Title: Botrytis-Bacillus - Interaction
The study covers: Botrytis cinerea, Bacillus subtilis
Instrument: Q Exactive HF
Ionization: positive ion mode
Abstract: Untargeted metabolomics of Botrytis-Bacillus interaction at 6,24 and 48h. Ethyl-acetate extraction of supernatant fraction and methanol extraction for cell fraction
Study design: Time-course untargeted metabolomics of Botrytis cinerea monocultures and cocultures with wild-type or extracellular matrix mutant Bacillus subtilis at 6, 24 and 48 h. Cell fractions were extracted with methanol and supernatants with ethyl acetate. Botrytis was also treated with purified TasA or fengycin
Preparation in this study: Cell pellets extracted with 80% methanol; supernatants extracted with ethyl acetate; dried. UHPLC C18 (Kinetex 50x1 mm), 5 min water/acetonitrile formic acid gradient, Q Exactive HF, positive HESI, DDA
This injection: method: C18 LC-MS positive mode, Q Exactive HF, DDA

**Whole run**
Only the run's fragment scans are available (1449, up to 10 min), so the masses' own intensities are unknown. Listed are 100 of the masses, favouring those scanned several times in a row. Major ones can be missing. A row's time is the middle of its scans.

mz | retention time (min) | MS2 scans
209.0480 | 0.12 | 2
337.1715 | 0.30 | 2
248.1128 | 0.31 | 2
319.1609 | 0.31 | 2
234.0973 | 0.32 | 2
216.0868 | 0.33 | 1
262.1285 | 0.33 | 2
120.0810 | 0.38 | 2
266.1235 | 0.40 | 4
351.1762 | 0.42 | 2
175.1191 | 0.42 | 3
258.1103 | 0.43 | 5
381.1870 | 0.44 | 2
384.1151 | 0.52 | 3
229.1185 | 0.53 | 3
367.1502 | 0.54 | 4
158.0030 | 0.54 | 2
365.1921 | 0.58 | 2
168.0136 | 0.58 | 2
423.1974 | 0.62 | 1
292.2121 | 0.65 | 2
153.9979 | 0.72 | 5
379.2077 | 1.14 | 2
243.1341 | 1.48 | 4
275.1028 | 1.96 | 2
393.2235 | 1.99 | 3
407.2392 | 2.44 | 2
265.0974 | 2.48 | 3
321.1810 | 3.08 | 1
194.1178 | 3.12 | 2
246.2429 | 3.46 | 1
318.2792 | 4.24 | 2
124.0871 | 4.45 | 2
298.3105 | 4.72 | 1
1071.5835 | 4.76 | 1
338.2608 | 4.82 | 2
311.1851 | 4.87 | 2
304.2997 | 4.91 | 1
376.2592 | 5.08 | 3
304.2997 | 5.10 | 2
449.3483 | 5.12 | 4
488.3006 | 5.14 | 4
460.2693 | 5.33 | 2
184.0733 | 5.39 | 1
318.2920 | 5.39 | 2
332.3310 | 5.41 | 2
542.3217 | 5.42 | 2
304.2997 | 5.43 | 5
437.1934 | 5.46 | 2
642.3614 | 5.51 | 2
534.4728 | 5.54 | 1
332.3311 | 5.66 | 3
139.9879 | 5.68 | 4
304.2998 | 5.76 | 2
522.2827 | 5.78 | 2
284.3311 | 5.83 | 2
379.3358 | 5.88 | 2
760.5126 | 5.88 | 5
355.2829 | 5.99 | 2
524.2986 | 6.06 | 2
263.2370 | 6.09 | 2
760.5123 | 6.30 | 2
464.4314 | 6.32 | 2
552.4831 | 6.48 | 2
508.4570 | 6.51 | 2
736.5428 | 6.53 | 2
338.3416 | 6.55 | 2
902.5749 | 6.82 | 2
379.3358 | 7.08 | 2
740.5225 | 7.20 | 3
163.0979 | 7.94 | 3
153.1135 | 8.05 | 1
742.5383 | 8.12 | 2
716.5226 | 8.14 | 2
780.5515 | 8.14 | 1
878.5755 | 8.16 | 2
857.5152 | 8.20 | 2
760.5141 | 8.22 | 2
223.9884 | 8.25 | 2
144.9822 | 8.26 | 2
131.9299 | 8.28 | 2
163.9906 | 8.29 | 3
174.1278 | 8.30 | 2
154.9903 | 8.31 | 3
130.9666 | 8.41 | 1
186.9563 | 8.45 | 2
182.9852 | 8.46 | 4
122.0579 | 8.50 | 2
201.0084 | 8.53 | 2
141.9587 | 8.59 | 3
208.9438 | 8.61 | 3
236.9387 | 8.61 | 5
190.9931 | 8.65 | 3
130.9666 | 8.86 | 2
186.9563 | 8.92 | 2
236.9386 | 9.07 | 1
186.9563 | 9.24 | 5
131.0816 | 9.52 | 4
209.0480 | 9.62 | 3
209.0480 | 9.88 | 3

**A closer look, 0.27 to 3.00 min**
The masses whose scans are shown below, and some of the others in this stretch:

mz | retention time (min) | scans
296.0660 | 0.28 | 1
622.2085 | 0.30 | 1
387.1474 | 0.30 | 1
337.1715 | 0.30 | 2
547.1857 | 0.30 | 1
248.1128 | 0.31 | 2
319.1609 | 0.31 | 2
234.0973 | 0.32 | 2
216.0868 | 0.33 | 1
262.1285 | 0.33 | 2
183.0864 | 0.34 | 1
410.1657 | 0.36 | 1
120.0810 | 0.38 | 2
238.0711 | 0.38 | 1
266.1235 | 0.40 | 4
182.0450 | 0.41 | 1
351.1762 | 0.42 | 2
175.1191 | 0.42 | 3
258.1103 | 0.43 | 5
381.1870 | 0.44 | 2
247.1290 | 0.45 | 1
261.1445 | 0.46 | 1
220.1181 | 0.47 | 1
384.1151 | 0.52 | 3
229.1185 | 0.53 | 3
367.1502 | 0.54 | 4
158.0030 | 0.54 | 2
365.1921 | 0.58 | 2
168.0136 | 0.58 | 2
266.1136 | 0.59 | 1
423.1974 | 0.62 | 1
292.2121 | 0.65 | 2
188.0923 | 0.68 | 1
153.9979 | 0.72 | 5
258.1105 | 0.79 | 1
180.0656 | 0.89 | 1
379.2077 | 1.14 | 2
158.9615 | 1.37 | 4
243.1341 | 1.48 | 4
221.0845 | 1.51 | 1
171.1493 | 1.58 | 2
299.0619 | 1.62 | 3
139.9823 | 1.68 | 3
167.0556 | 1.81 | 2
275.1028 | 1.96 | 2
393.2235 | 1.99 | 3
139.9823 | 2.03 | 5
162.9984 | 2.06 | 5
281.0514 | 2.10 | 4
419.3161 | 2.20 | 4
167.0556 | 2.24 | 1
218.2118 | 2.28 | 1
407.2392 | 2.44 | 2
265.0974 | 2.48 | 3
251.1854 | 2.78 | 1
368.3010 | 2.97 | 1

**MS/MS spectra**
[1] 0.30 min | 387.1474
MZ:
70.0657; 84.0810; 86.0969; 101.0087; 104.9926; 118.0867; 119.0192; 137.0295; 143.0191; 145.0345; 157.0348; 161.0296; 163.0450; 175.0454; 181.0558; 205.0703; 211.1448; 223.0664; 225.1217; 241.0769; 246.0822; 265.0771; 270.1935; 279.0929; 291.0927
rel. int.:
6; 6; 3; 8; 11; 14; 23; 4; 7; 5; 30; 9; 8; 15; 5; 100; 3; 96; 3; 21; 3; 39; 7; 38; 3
Fragments with one fitting formula: 118.0867 C5H12NO2+, 84.0810 C5H10N+, 70.0657 C4H8N+. No confident formula. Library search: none.

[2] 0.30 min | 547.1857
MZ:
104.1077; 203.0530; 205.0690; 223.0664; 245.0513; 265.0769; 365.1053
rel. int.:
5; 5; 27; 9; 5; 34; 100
Fragments with one fitting formula: 104.1077 C5H14NO+. Candidate ion formulas, none certain: C25H31N4O8S+ 0.14. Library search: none.

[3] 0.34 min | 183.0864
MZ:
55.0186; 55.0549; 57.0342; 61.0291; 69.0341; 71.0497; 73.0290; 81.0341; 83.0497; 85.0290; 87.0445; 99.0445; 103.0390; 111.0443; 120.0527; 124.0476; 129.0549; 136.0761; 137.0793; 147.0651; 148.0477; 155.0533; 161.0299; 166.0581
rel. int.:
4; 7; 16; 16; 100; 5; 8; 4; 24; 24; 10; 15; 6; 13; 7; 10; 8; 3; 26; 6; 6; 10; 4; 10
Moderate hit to Mannitol, OCC(O)C(O)C(O)C(O)CO; C6H14O6 as [M+H]+. The formula is firmer than the structure. (Organooxygen compounds).
Annotated peaks:
m/z 55.0186 C3H3O+
m/z 55.0549 C4H7+
m/z 57.0342 C3H5O+
m/z 61.0291 C2H5O2+
m/z 69.0341 C4H5O+
m/z 71.0497 C4H7O+
m/z 73.0290 C3H5O2+
m/z 81.0341 C5H5O+
m/z 83.0497 C5H7O+
m/z 85.0290 C4H5O2+
m/z 87.0445 C4H7O2+
m/z 99.0445 C5H7O2+
m/z 103.0390 C4H7O3+
m/z 111.0443 C6H7O2+
m/z 129.0549 C6H9O3+ loss of 3 H2O
m/z 147.0651 C6H11O4+ loss of 2 H2O

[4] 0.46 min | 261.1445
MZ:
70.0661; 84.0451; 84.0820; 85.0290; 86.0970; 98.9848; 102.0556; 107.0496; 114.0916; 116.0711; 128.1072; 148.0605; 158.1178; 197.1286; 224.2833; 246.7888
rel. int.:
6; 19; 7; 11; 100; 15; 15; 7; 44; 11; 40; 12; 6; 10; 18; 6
[M+H]+ of C11H20N2O5; a weak lead is Leu-Glu, CC(C)CC(N)C(=O)NC(CCC(=O)O)C(=O)O or something close to it. Estimated probability 0.61. Class: Carboxylic acids and derivatives.
Ranked candidates for C11H20N2O5 [M+H]+:
Leu-Glu, CC(C)CC(N)C(=O)NC(CCC(=O)O)C(=O)O: 0.14
Isoleucylglutamate, CCC(C)C(N)C(=O)NC(CCC(=O)O)C(=O)O: 0.03
something else: 0.83
Annotated peaks:
m/z 70.0661 C4H8N+
m/z 84.0451 C4H6NO+
m/z 84.0820 C5H10N+
m/z 85.0290 C4H5O2+
m/z 86.0970 C5H12N+
m/z 102.0556 C4H8NO2+
m/z 107.0496 C7H7O+
m/z 114.0916 C6H12NO+
m/z 116.0711 C5H10NO2+
m/z 128.1072 C7H14NO+
m/z 148.0605 C5H10NO4+
m/z 158.1178 C8H16NO2+
m/z 197.1286 C10H17N2O2+ loss of CH2O2 + H2O

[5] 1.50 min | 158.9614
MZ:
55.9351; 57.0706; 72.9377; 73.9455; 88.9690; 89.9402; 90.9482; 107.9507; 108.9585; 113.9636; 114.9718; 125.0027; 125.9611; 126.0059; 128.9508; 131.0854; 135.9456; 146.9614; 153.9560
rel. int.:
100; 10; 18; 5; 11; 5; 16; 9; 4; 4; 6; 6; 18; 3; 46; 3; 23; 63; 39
Likely salt cluster ion. Estimated probability 0.80.

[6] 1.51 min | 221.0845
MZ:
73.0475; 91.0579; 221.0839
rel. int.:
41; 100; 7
Likely metal adduct ion. This scan alone may not settle the call. Estimated probability 0.95.

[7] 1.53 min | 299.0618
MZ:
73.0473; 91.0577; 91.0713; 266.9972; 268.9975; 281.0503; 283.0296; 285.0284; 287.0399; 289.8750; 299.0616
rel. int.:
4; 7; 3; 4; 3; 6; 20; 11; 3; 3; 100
Likely metal adduct ion. Estimated probability 0.52.

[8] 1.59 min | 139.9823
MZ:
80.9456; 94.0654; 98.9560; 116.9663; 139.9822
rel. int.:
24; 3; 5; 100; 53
Likely inorganic or metal-containing ion. Estimated probability 0.80.

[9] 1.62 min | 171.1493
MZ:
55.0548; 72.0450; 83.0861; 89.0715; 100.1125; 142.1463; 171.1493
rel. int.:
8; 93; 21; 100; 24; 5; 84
Likely formula C9H18N2O ([M+H]+, ion C9H19N2O+). Estimated probability 0.89.
Ranked candidates for C9H18N2O [M+H]+:
3-Cyclohexyl-1,1-dimethylurea, CN(C)C(=O)NC1CCCCC1: 0.28
something else: 0.72
Annotated peaks:
m/z 55.0548 C4H7+
m/z 72.0450 C3H6NO+ loss of C6H13N
m/z 83.0861 C6H11+ loss of C3H8N2O
m/z 89.0715 C3H9N2O+ loss of C6H10
m/z 100.1125 C6H14N+ loss of C3H5NO
m/z 171.1493 C9H19N2O+ (precursor)

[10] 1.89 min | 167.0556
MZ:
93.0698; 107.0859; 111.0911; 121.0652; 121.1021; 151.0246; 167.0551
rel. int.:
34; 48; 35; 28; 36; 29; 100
Likely inorganic or metal-containing ion. This scan alone may not settle the call. Estimated probability 0.78.

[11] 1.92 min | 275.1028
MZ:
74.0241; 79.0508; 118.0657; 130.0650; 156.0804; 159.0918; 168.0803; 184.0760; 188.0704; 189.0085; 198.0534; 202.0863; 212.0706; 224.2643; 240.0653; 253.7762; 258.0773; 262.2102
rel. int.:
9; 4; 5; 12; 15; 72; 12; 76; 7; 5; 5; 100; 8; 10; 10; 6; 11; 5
Neutral losses: NH3 to 258.0773. Fragments with one fitting formula: 159.0918 C10H11N2+, 74.0241 C2H4NO2+. No confident formula. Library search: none.

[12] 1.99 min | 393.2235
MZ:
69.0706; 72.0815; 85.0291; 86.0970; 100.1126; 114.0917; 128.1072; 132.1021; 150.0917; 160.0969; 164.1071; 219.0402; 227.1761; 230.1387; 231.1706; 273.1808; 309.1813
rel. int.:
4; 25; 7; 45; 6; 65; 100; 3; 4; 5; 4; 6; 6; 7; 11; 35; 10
Likely formula C17H32N2O8 ([M+H]+, ion C17H33N2O8+). Estimated probability 0.87. Class: Carboxylic acids and derivatives.
Annotated peaks:
m/z 69.0706 C5H9+
m/z 72.0815 C4H10N+
m/z 85.0291 C4H5O2+
m/z 86.0970 C5H12N+
m/z 100.1126 C6H14N+
m/z 114.0917 C6H12NO+
m/z 128.1072 C7H14NO+
m/z 160.0969 C7H14NO3+
m/z 164.1071 C10H14NO+
m/z 227.1761 C12H23N2O2+
m/z 230.1387 C11H20NO4+
m/z 231.1706 C11H23N2O3+
m/z 273.1808 C13H25N2O4+
m/z 309.1813 C16H25N2O4+

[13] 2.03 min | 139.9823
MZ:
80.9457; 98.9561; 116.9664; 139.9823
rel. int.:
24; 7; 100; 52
Likely inorganic or metal-containing ion. Estimated probability 0.80.

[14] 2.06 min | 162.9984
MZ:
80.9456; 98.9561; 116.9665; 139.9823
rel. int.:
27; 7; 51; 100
Likely inorganic or metal-containing ion. Estimated probability 0.80.

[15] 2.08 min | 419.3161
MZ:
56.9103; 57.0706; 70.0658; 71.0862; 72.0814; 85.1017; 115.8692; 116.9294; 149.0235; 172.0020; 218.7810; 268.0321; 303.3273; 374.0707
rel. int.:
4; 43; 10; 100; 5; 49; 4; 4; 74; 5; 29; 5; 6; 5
Likely formula C26H42O4 ([M+H]+, ion C26H43O4+). Estimated probability 0.95. Class: Benzene and substituted derivatives.
Annotated peaks:
m/z 57.0706 C4H9+
m/z 71.0862 C5H11+
m/z 85.1017 C6H13+
m/z 149.0235 C8H5O3+

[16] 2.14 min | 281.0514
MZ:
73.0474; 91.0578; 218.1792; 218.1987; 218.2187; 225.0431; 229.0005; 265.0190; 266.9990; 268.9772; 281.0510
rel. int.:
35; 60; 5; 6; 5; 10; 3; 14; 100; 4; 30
Likely siloxane background ion. Estimated probability 0.95.

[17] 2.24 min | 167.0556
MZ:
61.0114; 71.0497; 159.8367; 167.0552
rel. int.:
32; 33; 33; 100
Likely inorganic or metal-containing ion. This scan alone may not settle the call. Estimated probability 0.70.

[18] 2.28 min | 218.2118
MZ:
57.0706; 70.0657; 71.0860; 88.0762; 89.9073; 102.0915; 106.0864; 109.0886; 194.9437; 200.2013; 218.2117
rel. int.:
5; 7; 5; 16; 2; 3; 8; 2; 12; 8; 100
[M+H]+ of C12H27NO2; best candidate, uncertain: 2-[2-hydroxyethyl(octyl)amino]ethanol, CCCCCCCCN(CCO)CCO. Estimated probability 0.57.
Ranked candidates:
2-[2-hydroxyethyl(octyl)amino]ethanol, CCCCCCCCN(CCO)CCO as [M+H]+: 0.57
Dodecanoic acid, CCCCCCCCCCCC(=O)O as [M+NH4]+: 0.07
something else: 0.36
Annotated peaks:
m/z 57.0706 C4H9+
m/z 70.0657 C4H8N+
m/z 71.0860 C5H11+
m/z 88.0762 C4H10NO+
m/z 102.0915 C5H12NO+
m/z 106.0864 C4H12NO2+
m/z 200.2013 C12H26NO+ loss of H2O
m/z 218.2117 C12H28NO2+ (precursor)

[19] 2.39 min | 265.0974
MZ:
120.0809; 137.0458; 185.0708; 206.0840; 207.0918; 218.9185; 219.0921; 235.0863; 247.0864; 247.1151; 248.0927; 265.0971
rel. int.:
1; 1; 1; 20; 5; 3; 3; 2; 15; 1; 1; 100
Likely Perlolyrine, OCc1ccc(-c2nccc3c2[nH]c2ccccc23)o1 (C16H12N2O2, [M+H]+). Estimated probability 0.72.
Ranked candidates for C16H12N2O2 [M+H]+:
Perlolyrine, OCc1ccc(-c2nccc3c2[nH]c2ccccc23)o1: 0.72
something else: 0.28
Annotated peaks:
m/z 185.0708 C11H9N2O+ loss of C5H4O
m/z 206.0840 C14H10N2+•
m/z 207.0918 C14H11N2+ loss of C2H2O2
m/z 219.0921 C15H11N2+ loss of CH2O2
m/z 247.0864 C16H11N2O+ loss of H2O
m/z 265.0971 C16H13N2O2+ (precursor)

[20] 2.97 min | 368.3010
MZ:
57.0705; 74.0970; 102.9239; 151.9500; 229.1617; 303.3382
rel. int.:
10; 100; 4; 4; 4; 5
Fragments with one fitting formula: 74.0970 C4H12N+, 57.0705 C4H9+. No confident formula. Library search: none.

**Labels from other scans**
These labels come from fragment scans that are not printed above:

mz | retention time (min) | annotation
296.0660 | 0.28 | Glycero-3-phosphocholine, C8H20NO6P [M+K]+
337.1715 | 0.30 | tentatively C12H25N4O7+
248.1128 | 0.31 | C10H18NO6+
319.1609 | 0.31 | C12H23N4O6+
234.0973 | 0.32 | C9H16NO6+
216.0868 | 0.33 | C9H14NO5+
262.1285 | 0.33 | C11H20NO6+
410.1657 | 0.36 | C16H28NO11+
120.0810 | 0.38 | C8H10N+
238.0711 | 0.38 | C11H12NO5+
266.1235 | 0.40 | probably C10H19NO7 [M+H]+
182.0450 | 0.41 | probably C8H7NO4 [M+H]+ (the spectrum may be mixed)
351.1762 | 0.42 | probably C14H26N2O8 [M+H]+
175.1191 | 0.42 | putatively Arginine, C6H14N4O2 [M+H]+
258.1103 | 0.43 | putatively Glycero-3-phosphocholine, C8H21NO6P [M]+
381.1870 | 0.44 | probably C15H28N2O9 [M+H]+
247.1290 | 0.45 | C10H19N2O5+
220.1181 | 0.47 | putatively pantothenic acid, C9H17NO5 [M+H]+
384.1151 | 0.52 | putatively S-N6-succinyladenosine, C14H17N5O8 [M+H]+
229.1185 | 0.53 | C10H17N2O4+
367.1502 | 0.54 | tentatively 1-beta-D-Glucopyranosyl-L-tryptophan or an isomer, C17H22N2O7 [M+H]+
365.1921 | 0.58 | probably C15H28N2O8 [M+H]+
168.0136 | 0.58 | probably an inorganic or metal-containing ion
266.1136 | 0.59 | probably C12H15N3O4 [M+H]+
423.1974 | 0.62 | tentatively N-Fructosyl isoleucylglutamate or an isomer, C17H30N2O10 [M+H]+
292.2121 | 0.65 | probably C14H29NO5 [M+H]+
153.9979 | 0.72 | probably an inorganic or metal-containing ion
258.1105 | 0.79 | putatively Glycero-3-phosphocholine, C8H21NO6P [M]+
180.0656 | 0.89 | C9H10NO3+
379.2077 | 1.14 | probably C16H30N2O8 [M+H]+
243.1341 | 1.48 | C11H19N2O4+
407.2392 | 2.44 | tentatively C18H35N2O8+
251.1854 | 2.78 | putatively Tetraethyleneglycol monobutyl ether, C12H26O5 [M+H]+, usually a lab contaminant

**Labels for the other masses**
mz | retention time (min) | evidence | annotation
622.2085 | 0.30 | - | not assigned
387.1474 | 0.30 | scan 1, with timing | probably [2M+Na]+ of the molecule that gives 183.0864 (tentatively Mannitol or an isomer)
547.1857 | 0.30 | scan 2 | not assigned
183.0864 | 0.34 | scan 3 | tentatively Mannitol or an isomer, C6H14O6 [M+H]+
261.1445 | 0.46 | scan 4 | tentatively Leu-Glu or an isomer, C11H20N2O5 [M+H]+
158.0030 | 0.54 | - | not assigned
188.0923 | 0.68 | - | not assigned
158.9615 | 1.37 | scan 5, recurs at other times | probably a salt cluster ion (perhaps background, or a peak's tail)
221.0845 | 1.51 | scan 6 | probably a metal adduct ion
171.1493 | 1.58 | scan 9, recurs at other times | probably C9H18N2O [M+H]+ (perhaps background, or a peak's tail)
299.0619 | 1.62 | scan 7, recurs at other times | probably a metal adduct ion (perhaps background, or a peak's tail)
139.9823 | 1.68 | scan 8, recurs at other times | probably an inorganic or metal-containing ion (perhaps background, or a peak's tail)
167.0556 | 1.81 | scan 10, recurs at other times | probably an inorganic or metal-containing ion (perhaps background, or a peak's tail)
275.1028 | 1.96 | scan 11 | not assigned
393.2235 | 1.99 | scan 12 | probably C17H32N2O8 [M+H]+
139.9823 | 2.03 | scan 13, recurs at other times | probably an inorganic or metal-containing ion (perhaps background, or a peak's tail)
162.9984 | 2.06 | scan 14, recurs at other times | probably an inorganic or metal-containing ion (perhaps background, or a peak's tail)
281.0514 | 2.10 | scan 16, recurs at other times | probably a siloxane background ion (perhaps background, or a peak's tail)
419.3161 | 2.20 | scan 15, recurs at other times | probably C26H42O4 [M+H]+ (perhaps background, or a peak's tail)
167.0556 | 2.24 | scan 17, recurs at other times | probably an inorganic or metal-containing ion (perhaps background, or a peak's tail)
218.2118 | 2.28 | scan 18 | tentatively 2-[2-hydroxyethyl(octyl)amino]ethanol, C12H27NO2 [M+H]+, usually a lab contaminant
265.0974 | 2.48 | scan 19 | likely Perlolyrine, C16H12N2O2 [M+H]+
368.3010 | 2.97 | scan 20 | not assigned

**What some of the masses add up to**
- At 0.34 min, 2 masses probably come from one molecule, tentatively Mannitol or an isomer (C6H14O6): 183.0864 [M+H]+ and 387.1474 [2M+Na]+.